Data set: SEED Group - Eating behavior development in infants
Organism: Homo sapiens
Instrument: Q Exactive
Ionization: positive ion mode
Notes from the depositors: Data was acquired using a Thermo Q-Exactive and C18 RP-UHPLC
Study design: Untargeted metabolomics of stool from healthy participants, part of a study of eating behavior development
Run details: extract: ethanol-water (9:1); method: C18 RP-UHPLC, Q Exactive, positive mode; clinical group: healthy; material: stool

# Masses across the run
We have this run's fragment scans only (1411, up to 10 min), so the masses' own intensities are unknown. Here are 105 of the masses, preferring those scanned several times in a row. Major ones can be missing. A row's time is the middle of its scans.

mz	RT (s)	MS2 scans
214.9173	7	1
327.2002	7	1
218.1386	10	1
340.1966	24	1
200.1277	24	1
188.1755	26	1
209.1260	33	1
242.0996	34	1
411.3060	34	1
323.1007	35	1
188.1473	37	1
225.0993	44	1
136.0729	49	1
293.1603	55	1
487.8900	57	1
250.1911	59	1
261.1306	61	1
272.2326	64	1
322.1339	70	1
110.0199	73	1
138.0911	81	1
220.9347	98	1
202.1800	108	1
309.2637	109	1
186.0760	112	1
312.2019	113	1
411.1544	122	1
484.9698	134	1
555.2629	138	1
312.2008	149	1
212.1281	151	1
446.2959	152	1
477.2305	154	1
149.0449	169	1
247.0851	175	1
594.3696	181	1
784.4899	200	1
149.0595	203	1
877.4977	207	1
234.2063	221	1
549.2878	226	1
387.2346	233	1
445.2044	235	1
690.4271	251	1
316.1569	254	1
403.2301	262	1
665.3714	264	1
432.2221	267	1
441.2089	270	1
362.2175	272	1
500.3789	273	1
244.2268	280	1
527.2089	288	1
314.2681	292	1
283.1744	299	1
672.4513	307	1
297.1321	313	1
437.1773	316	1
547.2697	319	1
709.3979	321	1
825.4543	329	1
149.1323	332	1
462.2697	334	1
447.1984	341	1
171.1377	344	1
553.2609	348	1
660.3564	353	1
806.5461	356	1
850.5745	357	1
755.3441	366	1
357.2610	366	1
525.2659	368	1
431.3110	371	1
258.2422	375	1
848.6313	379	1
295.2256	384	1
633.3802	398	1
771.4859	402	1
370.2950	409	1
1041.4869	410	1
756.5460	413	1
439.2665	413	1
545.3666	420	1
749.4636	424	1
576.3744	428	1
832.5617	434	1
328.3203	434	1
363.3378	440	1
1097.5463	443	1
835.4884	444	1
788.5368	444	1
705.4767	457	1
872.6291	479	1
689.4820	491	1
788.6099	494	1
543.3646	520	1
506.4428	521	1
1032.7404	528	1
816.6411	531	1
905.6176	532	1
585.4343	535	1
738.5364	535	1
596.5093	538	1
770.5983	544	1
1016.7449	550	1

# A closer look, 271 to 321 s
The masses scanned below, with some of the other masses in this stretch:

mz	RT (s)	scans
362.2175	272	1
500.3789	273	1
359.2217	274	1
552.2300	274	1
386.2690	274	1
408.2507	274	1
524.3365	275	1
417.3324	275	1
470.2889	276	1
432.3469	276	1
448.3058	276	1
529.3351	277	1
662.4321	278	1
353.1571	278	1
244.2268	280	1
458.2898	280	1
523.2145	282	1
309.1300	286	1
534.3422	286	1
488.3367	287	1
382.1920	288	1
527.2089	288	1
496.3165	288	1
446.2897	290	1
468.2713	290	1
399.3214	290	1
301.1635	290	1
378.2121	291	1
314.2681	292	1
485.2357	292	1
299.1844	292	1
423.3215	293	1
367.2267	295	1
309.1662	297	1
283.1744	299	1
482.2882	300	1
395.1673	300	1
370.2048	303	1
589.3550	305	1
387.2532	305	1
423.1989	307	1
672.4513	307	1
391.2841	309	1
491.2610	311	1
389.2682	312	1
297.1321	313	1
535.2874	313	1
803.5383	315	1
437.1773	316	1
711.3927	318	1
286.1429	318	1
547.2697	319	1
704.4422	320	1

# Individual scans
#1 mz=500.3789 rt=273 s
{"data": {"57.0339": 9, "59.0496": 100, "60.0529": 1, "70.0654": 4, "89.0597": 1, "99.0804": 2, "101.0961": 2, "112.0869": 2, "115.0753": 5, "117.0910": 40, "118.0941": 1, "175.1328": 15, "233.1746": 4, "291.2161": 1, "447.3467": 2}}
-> [M+NH4]+ of C24H50O9, probably PPG (8), CC(O)COC(C)COC(C)COC(C)COC(C)COC(C)COC(C)COC(C)CO. Confidence 0.72. Likely class: Organooxygen compounds.
Structure candidates for C24H50O9 [M+NH4]+, most likely first: PPG (8), CC(O)COC(C)COC(C)COC(C)COC(C)COC(C)COC(C)COC(C)CO 72%; CC(O)COC(C)COC(C)COC(C)COCC(C)OCC(C)OCC(C)OCC(C)O 6%; other 22%
Peak assignments: 233.1746 C12H25O4+; 175.1328 C9H19O3+; 117.0910 C6H13O2+; 115.0753 C6H11O2+; 59.0496 C3H7O+; 57.0339 C3H5O+

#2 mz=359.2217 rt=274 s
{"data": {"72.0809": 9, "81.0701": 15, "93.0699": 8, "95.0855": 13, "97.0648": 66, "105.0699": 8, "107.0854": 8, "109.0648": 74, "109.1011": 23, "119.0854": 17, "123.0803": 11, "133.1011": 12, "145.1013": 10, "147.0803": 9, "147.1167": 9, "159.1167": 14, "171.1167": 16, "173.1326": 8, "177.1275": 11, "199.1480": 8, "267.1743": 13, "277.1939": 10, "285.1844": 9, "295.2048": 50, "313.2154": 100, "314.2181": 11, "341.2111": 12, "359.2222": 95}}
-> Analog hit: 3,20-Dioxopregn-4-en-17-yl acetate | CC(=O)OC1(C(C)=O)CCC2C3CC=C4CC(=O)CCC4(C)C3CCC21C | [M+H]+ | delta -14.0157 | -CH2. Likely C22H30O4, observed as [M+H]+. The link is tentative.
Peak assignments: 359.2222 precursor; 313.2154 C21H29O2+ loss of CH2O2; 295.2048 C21H27O+ loss of CH2O2 + H2O; 277.1939 C21H25+; 199.1480 C15H19+; 173.1326 C13H17+; 171.1167 C13H15+; 159.1167 C12H15+; 147.1167 C11H15+; 145.1013 C11H13+; 123.0803 C8H11O+; 119.0854 C9H11+; 109.0648 C7H9O+; 107.0854 C8H11+; 105.0699 C8H9+; 97.0648 C6H9O+; 95.0855 C7H11+; 93.0699 C7H9+; 81.0701 C6H9+

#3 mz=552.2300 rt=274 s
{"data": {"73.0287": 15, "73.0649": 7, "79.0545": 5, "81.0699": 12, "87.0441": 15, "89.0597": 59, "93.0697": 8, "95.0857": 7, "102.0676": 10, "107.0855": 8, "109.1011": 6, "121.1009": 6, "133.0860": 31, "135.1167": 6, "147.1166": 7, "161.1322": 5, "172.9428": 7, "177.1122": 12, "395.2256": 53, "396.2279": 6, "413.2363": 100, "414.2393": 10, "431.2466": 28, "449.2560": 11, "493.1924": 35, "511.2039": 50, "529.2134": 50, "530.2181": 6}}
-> By mass alone: 161.1322 C12H17+, 147.1166 C11H15+, 135.1167 C10H15+, 121.1009 C9H13+, 109.1011 C8H13+, 107.0855 C8H11+, 95.0857 C7H11+, 93.0697 C7H9+, 89.0597 C4H9O2+, 87.0441 C4H7O2+, 81.0699 C6H9+, 79.0545 C6H7+, 73.0649 C4H9O+, 73.0287 C3H5O2+. Often a marker: 89.0597 (polyethylene glycol unit); isomers are possible. No confident formula. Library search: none.

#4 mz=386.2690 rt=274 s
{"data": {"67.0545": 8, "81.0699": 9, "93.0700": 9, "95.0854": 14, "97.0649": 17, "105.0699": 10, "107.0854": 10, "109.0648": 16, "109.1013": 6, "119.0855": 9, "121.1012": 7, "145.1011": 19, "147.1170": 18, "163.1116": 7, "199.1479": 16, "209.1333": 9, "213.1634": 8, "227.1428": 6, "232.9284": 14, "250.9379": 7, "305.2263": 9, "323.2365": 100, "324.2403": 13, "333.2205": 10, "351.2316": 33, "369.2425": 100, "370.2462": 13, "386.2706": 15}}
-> Composition C24H36NO3+; not identified further. Confidence 1.00. Likely class: Steroids and steroid derivatives.
Peak assignments: 386.2706 precursor; 369.2425 C24H33O3+ loss of NH3; 351.2316 C24H31O2+ loss of H2O + NH3; 333.2205 C24H29O+ loss of 2 H2O + NH3; 323.2365 C23H31O+ loss of CH5NO2; 305.2263 C23H29+; 227.1428 C16H19O+; 213.1634 C16H21+; 209.1333 C16H17+; 199.1479 C15H19+; 163.1116 C11H15O+; 147.1170 C11H15+; 145.1011 C11H13+; 121.1012 C9H13+; 119.0855 C9H11+; 109.1013 C8H13+; 109.0648 C7H9O+; 107.0854 C8H11+; 105.0699 C8H9+; 97.0649 C6H9O+; 95.0854 C7H11+; 93.0700 C7H9+; 81.0699 C6H9+; 67.0545 C5H7+

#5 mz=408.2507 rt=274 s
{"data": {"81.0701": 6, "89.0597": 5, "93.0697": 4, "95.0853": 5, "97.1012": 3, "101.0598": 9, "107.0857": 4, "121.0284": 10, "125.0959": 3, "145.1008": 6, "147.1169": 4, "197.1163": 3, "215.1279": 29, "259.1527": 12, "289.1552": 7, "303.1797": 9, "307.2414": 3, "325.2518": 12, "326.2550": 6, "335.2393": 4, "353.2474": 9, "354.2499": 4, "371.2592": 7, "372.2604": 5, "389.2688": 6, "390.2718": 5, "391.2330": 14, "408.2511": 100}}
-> Likely formula C24H35NO3 ([M+Na]+, ion C24H35NNaO3+). Confidence 0.79. Likely class: Steroids and steroid derivatives. Another ion of the same compound would help confirm this.
Peak assignments: 408.2511 precursor; 371.2592 C24H35O3+ loss of NNa; 353.2474 C24H33O2+ loss of H2NNaO; 325.2518 C23H33O+ loss of CH2NNaO2; 307.2414 C23H31+; 303.1797 C16H26NNaO3+•; 289.1552 C19H22NaO+; 215.1279 C12H18NNaO+•; 197.1163 C11H17O3+; 147.1169 C11H15+; 145.1008 C11H13+; 125.0959 C8H13O+; 121.0284 C7H5O2+; 107.0857 C8H11+; 101.0598 C5H9O2+; 97.1012 C7H13+; 95.0853 C7H11+; 93.0697 C7H9+; 81.0701 C6H9+

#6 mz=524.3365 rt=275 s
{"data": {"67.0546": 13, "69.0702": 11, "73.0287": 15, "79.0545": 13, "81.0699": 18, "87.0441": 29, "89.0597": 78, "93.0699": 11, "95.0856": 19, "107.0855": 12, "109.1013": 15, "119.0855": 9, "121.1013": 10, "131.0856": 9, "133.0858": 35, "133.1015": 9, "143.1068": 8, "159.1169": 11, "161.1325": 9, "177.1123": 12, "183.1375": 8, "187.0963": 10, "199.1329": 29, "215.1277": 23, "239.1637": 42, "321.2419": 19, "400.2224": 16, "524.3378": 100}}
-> By mass alone: 161.1325 C12H17+, 159.1169 C12H15+, 143.1068 C8H15O2+, 131.0856 C10H11+, 121.1013 C9H13+, 119.0855 C9H11+, 109.1013 C8H13+, 107.0855 C8H11+, 95.0856 C7H11+, 93.0699 C7H9+, 89.0597 C4H9O2+, 87.0441 C4H7O2+, 81.0699 C6H9+, 79.0545 C6H7+, 73.0287 C3H5O2+, 69.0702 C5H9+, 67.0546 C5H7+. Often a marker: 89.0597 (polyethylene glycol unit); isomers are possible. No confident formula. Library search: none.

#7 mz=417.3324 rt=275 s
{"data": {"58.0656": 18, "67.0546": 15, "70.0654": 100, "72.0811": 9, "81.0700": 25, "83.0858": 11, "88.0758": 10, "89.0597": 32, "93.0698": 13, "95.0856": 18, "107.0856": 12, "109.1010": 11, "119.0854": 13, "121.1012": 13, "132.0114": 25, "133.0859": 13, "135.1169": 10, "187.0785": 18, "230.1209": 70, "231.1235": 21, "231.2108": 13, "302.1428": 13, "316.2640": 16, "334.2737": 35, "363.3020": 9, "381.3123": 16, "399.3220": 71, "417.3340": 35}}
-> Neutral losses: H2O to 399.3220, 2 H2O to 381.3123. By mass alone: 135.1169 C10H15+, 121.1012 C9H13+, 119.0854 C9H11+, 109.1010 C8H13+, 107.0856 C8H11+, 95.0856 C7H11+, 93.0698 C7H9+, 89.0597 C4H9O2+, 88.0758 C4H10NO+, 83.0858 C6H11+, 81.0700 C6H9+, 72.0811 C4H10N+, 70.0654 C4H8N+, 67.0546 C5H7+, 58.0656 C3H8N+. Often a marker: 89.0597 (polyethylene glycol unit), 70.0654 (proline immonium); isomers are possible. No confident formula. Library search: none.

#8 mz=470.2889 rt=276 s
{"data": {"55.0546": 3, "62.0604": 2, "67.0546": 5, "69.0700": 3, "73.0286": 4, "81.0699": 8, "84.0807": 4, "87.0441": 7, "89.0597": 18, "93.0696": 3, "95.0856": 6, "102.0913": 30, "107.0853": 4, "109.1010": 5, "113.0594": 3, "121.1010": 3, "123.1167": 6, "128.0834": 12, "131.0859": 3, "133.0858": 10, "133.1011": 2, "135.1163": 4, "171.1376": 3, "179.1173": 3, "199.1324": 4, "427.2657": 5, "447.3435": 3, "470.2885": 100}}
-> Tentative composition C26H41NNaO5+. Another ion of the same compound would help confirm this. Confidence 0.76.
Peak assignments: 470.2885 precursor; 199.1324 C11H19O3+; 171.1376 C10H19O2+; 135.1163 C10H15+; 131.0859 C10H11+; 123.1167 C9H15+; 121.1010 C9H13+; 113.0594 C6H9O2+; 109.1010 C8H13+; 107.0853 C8H11+; 102.0913 C5H12NO+; 95.0856 C7H11+; 93.0696 C7H9+; 87.0441 C4H7O2+; 84.0807 C5H10N+; 81.0699 C6H9+; 73.0286 C3H5O2+; 69.0700 C5H9+; 67.0546 C5H7+; 62.0604 C2H8NO+; 55.0546 C4H7+

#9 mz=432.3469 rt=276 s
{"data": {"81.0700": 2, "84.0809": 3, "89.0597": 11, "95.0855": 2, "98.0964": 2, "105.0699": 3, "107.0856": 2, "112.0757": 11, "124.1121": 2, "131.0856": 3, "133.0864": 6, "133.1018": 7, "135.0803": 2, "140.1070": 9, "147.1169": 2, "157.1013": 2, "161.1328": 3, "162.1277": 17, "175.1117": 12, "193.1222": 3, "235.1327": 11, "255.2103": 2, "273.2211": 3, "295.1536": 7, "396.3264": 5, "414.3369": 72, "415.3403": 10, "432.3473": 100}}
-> Likely formula C27H45NO3 ([M+H]+, ion C27H46NO3+). Confidence 0.93. Likely class: Steroids and steroid derivatives.
Structure candidates for C27H45NO3 [M+H]+, most likely first: CC1CNC2C(C)C3C(CC4C5CCC6CC(O)CCC6(C)C5CCC43C)OC2(O)C1 21%; Peimine, CC1CCC2N(C1)CC1C3CC4C(CC(O)C5CC(O)CCC54C)C3CCC1C2(C)O 7%; other 72%
Peak assignments: 432.3473 precursor; 414.3369 C27H44NO2+ loss of H2O; 396.3264 C27H42NO+ loss of 2 H2O; 273.2211 C19H29O+; 235.1327 C14H19O3+; 175.1117 C12H15O+; 162.1277 C11H16N+; 161.1328 C12H17+; 140.1070 C8H14NO+; 112.0757 C6H10NO+; 105.0699 C8H9+; 84.0809 C5H10N+

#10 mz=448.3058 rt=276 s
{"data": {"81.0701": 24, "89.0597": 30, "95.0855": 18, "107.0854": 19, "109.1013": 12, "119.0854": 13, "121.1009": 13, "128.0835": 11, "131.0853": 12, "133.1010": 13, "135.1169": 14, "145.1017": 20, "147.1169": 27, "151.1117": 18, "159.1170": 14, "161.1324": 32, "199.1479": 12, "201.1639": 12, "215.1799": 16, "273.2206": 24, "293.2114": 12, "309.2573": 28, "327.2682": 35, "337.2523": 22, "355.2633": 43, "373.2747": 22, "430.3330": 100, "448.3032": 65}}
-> Tentative composition C26H42NO5+. Confidence 0.68.
Peak assignments: 448.3032 precursor; 373.2747 C24H37O3+ loss of C2H5NO2; 355.2633 C24H35O2+ loss of C2H7NO3; 337.2523 C24H33O+; 327.2682 C23H35O+; 309.2573 C23H33+; 293.2114 C18H29O3+; 273.2206 C19H29O+; 215.1799 C16H23+; 201.1639 C15H21+; 199.1479 C15H19+; 161.1324 C12H17+; 159.1170 C12H15+; 151.1117 C10H15O+; 147.1169 C11H15+; 145.1017 C11H13+; 135.1169 C10H15+; 131.0853 C10H11+; 121.1009 C9H13+; 119.0854 C9H11+; 109.1013 C8H13+; 107.0854 C8H11+; 95.0855 C7H11+; 81.0701 C6H9+

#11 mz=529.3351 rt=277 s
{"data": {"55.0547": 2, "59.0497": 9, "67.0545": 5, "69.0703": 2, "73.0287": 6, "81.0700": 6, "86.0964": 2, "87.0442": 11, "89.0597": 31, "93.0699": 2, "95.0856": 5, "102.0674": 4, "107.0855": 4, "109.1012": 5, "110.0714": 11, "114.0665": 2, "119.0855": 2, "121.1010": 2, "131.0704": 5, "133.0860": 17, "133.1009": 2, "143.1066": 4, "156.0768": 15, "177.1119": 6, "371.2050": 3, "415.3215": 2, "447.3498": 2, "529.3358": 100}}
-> By mass alone: 156.0768 C6H10N3O2+, 143.1066 C8H15O2+, 131.0704 C6H11O3+, 121.1010 C9H13+, 119.0855 C9H11+, 110.0714 C5H8N3+, 109.1012 C8H13+, 107.0855 C8H11+, 95.0856 C7H11+, 93.0699 C7H9+, 89.0597 C4H9O2+, 87.0442 C4H7O2+, 86.0964 C5H12N+, 81.0700 C6H9+, 73.0287 C3H5O2+, 69.0703 C5H9+, 67.0545 C5H7+, 59.0497 C3H7O+, 55.0547 C4H7+. Often a marker: 110.0714 (histidine immonium), 89.0597 (polyethylene glycol unit); isomers are possible. Ranked ion formulas (unconfirmed): C24H45N6O7+, score 0.13. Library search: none.

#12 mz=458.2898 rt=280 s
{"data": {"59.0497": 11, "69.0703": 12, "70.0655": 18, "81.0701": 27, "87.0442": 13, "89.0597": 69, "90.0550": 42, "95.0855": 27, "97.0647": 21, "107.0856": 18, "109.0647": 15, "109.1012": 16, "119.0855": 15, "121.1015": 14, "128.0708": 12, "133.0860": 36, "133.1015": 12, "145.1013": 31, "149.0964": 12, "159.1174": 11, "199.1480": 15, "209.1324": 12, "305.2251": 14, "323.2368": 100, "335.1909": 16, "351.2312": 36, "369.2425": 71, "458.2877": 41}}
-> Likely formula C27H39NO5 ([M+H]+, ion C27H40NO5+). Confidence 0.81. Likely class: Steroids and steroid derivatives.
Structure candidates for C27H39NO5 [M+H]+, most likely first: CC(NC(=O)CCC(C)C1CCC2C3CCC4=CC(=O)CCC4(C)C3CC(=O)C12C)C(=O)O (in silico) 16%; CC(N)C(=O)OC1CCC2(C)C(CCC3C2CCC2(C)C(c4ccc(=O)oc4)CCC32O)C1 3%; other 81%
Peak assignments: 458.2877 precursor; 369.2425 C24H33O3+ loss of C3H7NO2; 351.2312 C24H31O2+; 323.2368 C23H31O+; 305.2251 C23H29+; 209.1324 C16H17+; 199.1480 C15H19+; 159.1174 C12H15+; 149.0964 C10H13O+; 145.1013 C11H13+; 128.0708 C6H10NO2+; 121.1015 C9H13+; 119.0855 C9H11+; 109.1012 C8H13+; 109.0647 C7H9O+; 107.0856 C8H11+; 97.0647 C6H9O+; 95.0855 C7H11+; 90.0550 C3H8NO2+; 87.0442 C4H7O2+; 81.0701 C6H9+; 70.0655 C4H8N+; 69.0703 C5H9+; 59.0497 C3H7O+

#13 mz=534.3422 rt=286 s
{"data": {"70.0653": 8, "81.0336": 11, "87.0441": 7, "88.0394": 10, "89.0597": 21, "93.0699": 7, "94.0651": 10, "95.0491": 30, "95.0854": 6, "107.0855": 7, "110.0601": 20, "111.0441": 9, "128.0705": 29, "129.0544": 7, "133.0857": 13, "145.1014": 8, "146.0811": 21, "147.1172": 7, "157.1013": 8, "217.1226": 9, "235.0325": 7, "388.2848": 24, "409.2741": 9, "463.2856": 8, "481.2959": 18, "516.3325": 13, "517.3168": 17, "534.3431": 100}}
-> Composition C30H48NO7+; not identified further. Confidence 0.94.
Peak assignments: 534.3431 precursor; 517.3168 C30H45O7+ loss of NH3; 516.3325 C30H46NO6+ loss of H2O; 481.2959 C30H41O5+ loss of 2 H2O + NH3; 463.2856 C30H39O4+; 409.2741 C27H37O3+; 388.2848 C24H38NO3+; 217.1226 C14H17O2+; 157.1013 C12H13+; 147.1172 C11H15+; 146.0811 C6H12NO3+; 145.1014 C11H13+; 129.0544 C6H9O3+; 128.0705 C6H10NO2+; 111.0441 C6H7O2+; 110.0601 C6H8NO+; 107.0855 C8H11+; 95.0854 C7H11+; 95.0491 C6H7O+; 94.0651 C6H8N+; 93.0699 C7H9+; 88.0394 C3H6NO2+; 87.0441 C4H7O2+; 81.0336 C5H5O+; 70.0653 C4H8N+

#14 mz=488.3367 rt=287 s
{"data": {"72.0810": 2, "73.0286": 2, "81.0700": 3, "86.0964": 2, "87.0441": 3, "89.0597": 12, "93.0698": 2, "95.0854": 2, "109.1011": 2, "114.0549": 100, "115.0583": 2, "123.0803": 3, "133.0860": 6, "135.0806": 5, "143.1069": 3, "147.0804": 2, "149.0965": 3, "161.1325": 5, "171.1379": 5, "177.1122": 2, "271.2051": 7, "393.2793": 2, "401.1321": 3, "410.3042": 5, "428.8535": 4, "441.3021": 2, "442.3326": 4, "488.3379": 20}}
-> Composition C29H46NO5+; not identified further. Confidence 0.94.
Peak assignments: 488.3379 precursor; 410.3042 C27H40NO2+ loss of C2H6O3; 271.2051 C19H27O+; 171.1379 C10H19O2+; 161.1325 C12H17+; 135.0806 C9H11O+; 114.0549 C5H8NO2+

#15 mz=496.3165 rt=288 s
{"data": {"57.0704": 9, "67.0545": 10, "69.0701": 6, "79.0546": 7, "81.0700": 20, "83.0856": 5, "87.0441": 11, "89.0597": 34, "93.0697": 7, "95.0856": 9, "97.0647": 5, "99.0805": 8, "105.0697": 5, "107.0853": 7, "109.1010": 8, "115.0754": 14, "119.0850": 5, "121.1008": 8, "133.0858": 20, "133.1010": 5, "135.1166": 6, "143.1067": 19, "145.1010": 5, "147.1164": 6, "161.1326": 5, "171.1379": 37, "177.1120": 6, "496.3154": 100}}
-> By mass alone: 171.1379 C10H19O2+, 161.1326 C12H17+, 147.1164 C11H15+, 145.1010 C11H13+, 143.1067 C8H15O2+, 135.1166 C10H15+, 121.1008 C9H13+, 119.0850 C9H11+, 115.0754 C6H11O2+, 109.1010 C8H13+, 107.0853 C8H11+, 105.0697 C8H9+, 99.0805 C6H11O+, 97.0647 C6H9O+, 95.0856 C7H11+, 93.0697 C7H9+, 89.0597 C4H9O2+, 87.0441 C4H7O2+, 83.0856 C6H11+, 81.0700 C6H9+, 79.0546 C6H7+, 69.0701 C5H9+, 67.0545 C5H7+, 57.0704 C4H9+. Often a marker: 89.0597 (polyethylene glycol unit); isomers are possible. No confident formula. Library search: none.

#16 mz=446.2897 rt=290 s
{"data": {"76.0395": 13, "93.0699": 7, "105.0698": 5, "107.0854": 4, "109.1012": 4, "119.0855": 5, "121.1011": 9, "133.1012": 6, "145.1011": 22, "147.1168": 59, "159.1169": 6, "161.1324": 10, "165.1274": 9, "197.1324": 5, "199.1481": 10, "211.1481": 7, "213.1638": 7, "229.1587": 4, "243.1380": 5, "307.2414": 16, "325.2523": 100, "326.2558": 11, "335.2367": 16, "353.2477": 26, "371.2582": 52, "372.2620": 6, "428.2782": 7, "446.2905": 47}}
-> Likely formula C26H39NO5 ([M+H]+, ion C26H40NO5+). Confidence 0.87. Likely class: Steroids and steroid derivatives.
Peak assignments: 446.2905 precursor; 428.2782 C26H38NO4+ loss of H2O; 371.2582 C24H35O3+ loss of C2H5NO2; 353.2477 C24H33O2+ loss of C2H7NO3; 335.2367 C24H31O+; 325.2523 C23H33O+; 307.2414 C23H31+; 243.1380 C16H19O2+; 229.1587 C16H21O+; 213.1638 C16H21+; 211.1481 C16H19+; 199.1481 C15H19+; 197.1324 C15H17+; 165.1274 C11H17O+; 161.1324 C12H17+; 159.1169 C12H15+; 147.1168 C11H15+; 145.1011 C11H13+; 121.1011 C9H13+; 119.0855 C9H11+; 109.1012 C8H13+; 107.0854 C8H11+; 105.0698 C8H9+; 93.0699 C7H9+; 76.0395 C2H6NO2+

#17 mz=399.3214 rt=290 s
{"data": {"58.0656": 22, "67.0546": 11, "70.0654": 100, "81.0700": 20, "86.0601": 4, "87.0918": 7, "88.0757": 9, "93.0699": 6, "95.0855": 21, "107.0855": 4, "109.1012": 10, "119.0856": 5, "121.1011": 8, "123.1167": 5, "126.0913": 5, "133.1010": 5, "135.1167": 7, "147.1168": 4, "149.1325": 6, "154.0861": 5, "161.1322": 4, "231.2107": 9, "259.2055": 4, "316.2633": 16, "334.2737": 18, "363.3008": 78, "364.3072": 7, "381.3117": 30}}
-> Likely formula C22H42N2O4 ([M+H]+, ion C22H43N2O4+). Confidence 0.92.
Peak assignments: 381.3117 C22H41N2O3+ loss of H2O; 363.3008 C22H39N2O2+ loss of 2 H2O; 334.2737 C21H36NO2+; 316.2633 C21H34NO+; 161.1322 C12H17+; 154.0861 C8H12NO2+; 149.1325 C11H17+; 147.1168 C11H15+; 135.1167 C10H15+; 126.0913 C7H12NO+; 123.1167 C9H15+; 121.1011 C9H13+; 119.0856 C9H11+; 109.1012 C8H13+; 107.0855 C8H11+; 95.0855 C7H11+; 93.0699 C7H9+; 88.0757 C4H10NO+; 87.0918 C4H11N2+; 81.0700 C6H9+; 70.0654 C4H8N+; 67.0546 C5H7+; 58.0656 C3H8N+

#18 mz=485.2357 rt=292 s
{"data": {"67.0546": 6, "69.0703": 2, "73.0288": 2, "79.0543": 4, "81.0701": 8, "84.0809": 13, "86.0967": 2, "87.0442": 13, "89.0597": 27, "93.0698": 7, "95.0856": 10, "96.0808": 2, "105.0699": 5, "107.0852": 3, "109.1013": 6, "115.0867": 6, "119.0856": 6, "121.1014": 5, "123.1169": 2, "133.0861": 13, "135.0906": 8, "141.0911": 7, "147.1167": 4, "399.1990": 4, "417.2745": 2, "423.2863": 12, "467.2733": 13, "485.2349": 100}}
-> By mass alone: 147.1167 C11H15+, 141.0911 C8H13O2+, 123.1169 C9H15+, 121.1014 C9H13+, 119.0856 C9H11+, 115.0867 C5H11N2O+, 109.1013 C8H13+, 107.0852 C8H11+, 105.0699 C8H9+, 96.0808 C6H10N+, 95.0856 C7H11+, 93.0698 C7H9+, 89.0597 C4H9O2+, 87.0442 C4H7O2+, 86.0967 C5H12N+, 84.0809 C5H10N+, 81.0701 C6H9+, 79.0543 C6H7+, 73.0288 C3H5O2+, 69.0703 C5H9+, 67.0546 C5H7+. Often a marker: 89.0597 (polyethylene glycol unit), 84.0809 (lysine or pipecolate immonium); isomers are possible. No confident formula. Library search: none.

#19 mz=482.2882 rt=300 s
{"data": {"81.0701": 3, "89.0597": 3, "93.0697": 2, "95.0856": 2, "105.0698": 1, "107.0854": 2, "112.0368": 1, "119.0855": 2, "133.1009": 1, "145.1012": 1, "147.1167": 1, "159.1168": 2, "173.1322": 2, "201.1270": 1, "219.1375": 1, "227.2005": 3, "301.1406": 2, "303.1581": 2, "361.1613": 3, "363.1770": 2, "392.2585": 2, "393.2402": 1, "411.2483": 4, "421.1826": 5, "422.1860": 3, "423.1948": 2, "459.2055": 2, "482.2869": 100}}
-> Composition C27H41NNaO5+; not identified further. Another ion of the same compound would help confirm this. Confidence 0.91.
Peak assignments: 482.2869 precursor; 393.2402 C24H34NaO3+ loss of C3H7NO2; 392.2585 C26H34NO2+; 301.1406 C16H22NaO4+; 227.2005 C14H27O2+; 219.1375 C14H19O2+; 201.1270 C14H17O+; 173.1322 C13H17+; 159.1168 C12H15+; 147.1167 C11H15+; 145.1012 C11H13+; 119.0855 C9H11+; 112.0368 C3H7NNaO2+; 107.0854 C8H11+; 105.0698 C8H9+; 95.0856 C7H11+; 93.0697 C7H9+; 81.0701 C6H9+

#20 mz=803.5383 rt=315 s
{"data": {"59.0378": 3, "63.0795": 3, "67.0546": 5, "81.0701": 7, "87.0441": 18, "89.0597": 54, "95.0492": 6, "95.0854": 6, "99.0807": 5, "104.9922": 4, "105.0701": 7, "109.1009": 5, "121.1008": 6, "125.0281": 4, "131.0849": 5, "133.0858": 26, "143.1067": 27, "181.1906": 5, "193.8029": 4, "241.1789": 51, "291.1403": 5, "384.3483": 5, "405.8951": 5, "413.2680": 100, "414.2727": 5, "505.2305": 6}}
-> Tentative composition C48H76NaO8+. Another ion of the same compound would help confirm this. Confidence 0.81.
Peak assignments: 291.1403 C11H24NaO7+; 241.1789 C14H25O3+; 143.1067 C8H15O2+; 131.0849 C10H11+; 121.1008 C9H13+; 109.1009 C8H13+; 105.0701 C8H9+; 99.0807 C6H11O+; 95.0854 C7H11+; 95.0492 C6H7O+; 87.0441 C4H7O2+; 81.0701 C6H9+; 67.0546 C5H7+

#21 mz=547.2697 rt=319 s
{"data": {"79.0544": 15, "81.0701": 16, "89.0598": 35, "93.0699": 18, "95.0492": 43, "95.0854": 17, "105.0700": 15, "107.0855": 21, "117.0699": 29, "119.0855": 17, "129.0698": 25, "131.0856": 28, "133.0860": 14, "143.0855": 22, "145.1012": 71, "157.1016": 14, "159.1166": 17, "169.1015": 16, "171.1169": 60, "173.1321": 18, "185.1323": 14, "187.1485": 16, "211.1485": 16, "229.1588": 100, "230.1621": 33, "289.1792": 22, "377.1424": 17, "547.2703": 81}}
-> By mass alone: 173.1321 C13H17+, 171.1169 C13H15+, 169.1015 C13H13+, 159.1166 C12H15+, 157.1016 C12H13+, 145.1012 C11H13+, 143.0855 C11H11+, 131.0856 C10H11+, 129.0698 C10H9+, 119.0855 C9H11+, 117.0699 C9H9+, 107.0855 C8H11+, 105.0700 C8H9+, 95.0854 C7H11+, 95.0492 C6H7O+, 93.0699 C7H9+, 89.0598 C4H9O2+, 81.0701 C6H9+, 79.0544 C6H7+. Often a marker: 89.0598 (polyethylene glycol unit); isomers are possible. Ranked ion formulas (unconfirmed): C21H43N2O14+, score 0.28. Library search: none.

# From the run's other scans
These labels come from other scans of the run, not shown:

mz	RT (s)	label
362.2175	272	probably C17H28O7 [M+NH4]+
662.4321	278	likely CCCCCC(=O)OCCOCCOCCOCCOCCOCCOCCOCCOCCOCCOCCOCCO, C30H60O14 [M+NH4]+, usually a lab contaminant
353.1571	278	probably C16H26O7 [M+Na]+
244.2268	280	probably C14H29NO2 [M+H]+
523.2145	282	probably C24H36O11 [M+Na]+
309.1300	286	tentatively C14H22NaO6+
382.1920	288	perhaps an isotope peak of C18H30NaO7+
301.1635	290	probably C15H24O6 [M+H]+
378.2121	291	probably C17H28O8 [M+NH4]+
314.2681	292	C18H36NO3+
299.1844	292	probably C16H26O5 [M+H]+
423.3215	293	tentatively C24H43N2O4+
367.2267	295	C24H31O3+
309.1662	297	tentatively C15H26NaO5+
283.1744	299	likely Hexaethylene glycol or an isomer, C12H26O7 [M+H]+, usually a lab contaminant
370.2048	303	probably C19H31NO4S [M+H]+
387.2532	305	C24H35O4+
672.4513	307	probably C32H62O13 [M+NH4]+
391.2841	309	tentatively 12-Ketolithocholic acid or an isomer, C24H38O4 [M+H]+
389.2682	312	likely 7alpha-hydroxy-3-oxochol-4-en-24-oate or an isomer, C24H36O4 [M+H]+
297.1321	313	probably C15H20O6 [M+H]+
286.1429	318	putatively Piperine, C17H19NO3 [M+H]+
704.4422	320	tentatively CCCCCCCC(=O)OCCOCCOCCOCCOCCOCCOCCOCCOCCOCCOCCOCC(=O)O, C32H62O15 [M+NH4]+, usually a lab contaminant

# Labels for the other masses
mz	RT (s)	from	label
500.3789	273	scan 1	likely PPG (8), C24H50O9 [M+NH4]+, usually a lab contaminant
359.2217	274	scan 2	probably C22H30O4 [M+H]+
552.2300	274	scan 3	unknown
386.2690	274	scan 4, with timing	probably [M+H]+ of the molecule that gives 408.2507 (C24H35NO3)
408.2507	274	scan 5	probably C24H35NO3 [M+Na]+
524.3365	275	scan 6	unknown
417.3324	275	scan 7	unknown
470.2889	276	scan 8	tentatively C26H41NNaO5+
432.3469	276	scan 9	probably C27H45NO3 [M+H]+
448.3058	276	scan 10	tentatively C26H42NO5+
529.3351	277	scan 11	unknown
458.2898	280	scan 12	probably C27H39NO5 [M+H]+
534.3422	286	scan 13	C30H48NO7+
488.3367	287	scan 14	C29H46NO5+
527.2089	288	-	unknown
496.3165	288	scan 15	unknown
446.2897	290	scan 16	probably C26H39NO5 [M+H]+
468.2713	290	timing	probably [M+Na]+ of the molecule that gives 446.2897 (C26H39NO5)
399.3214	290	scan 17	probably C22H42N2O4 [M+H]+
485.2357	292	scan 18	unknown
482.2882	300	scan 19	probably C27H41NNaO5+
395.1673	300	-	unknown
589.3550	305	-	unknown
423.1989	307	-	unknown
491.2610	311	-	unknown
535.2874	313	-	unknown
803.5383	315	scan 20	tentatively C48H76NaO8+
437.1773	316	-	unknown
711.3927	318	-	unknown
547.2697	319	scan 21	unknown

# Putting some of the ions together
- At 274 s, 2 masses probably come from one molecule, C24H35NO3: 408.2507 [M+Na]+ and 386.2690 [M+H]+.
- At 290 s, 2 masses probably come from one molecule, C26H39NO5: 446.2897 [M+H]+ and 468.2713 [M+Na]+.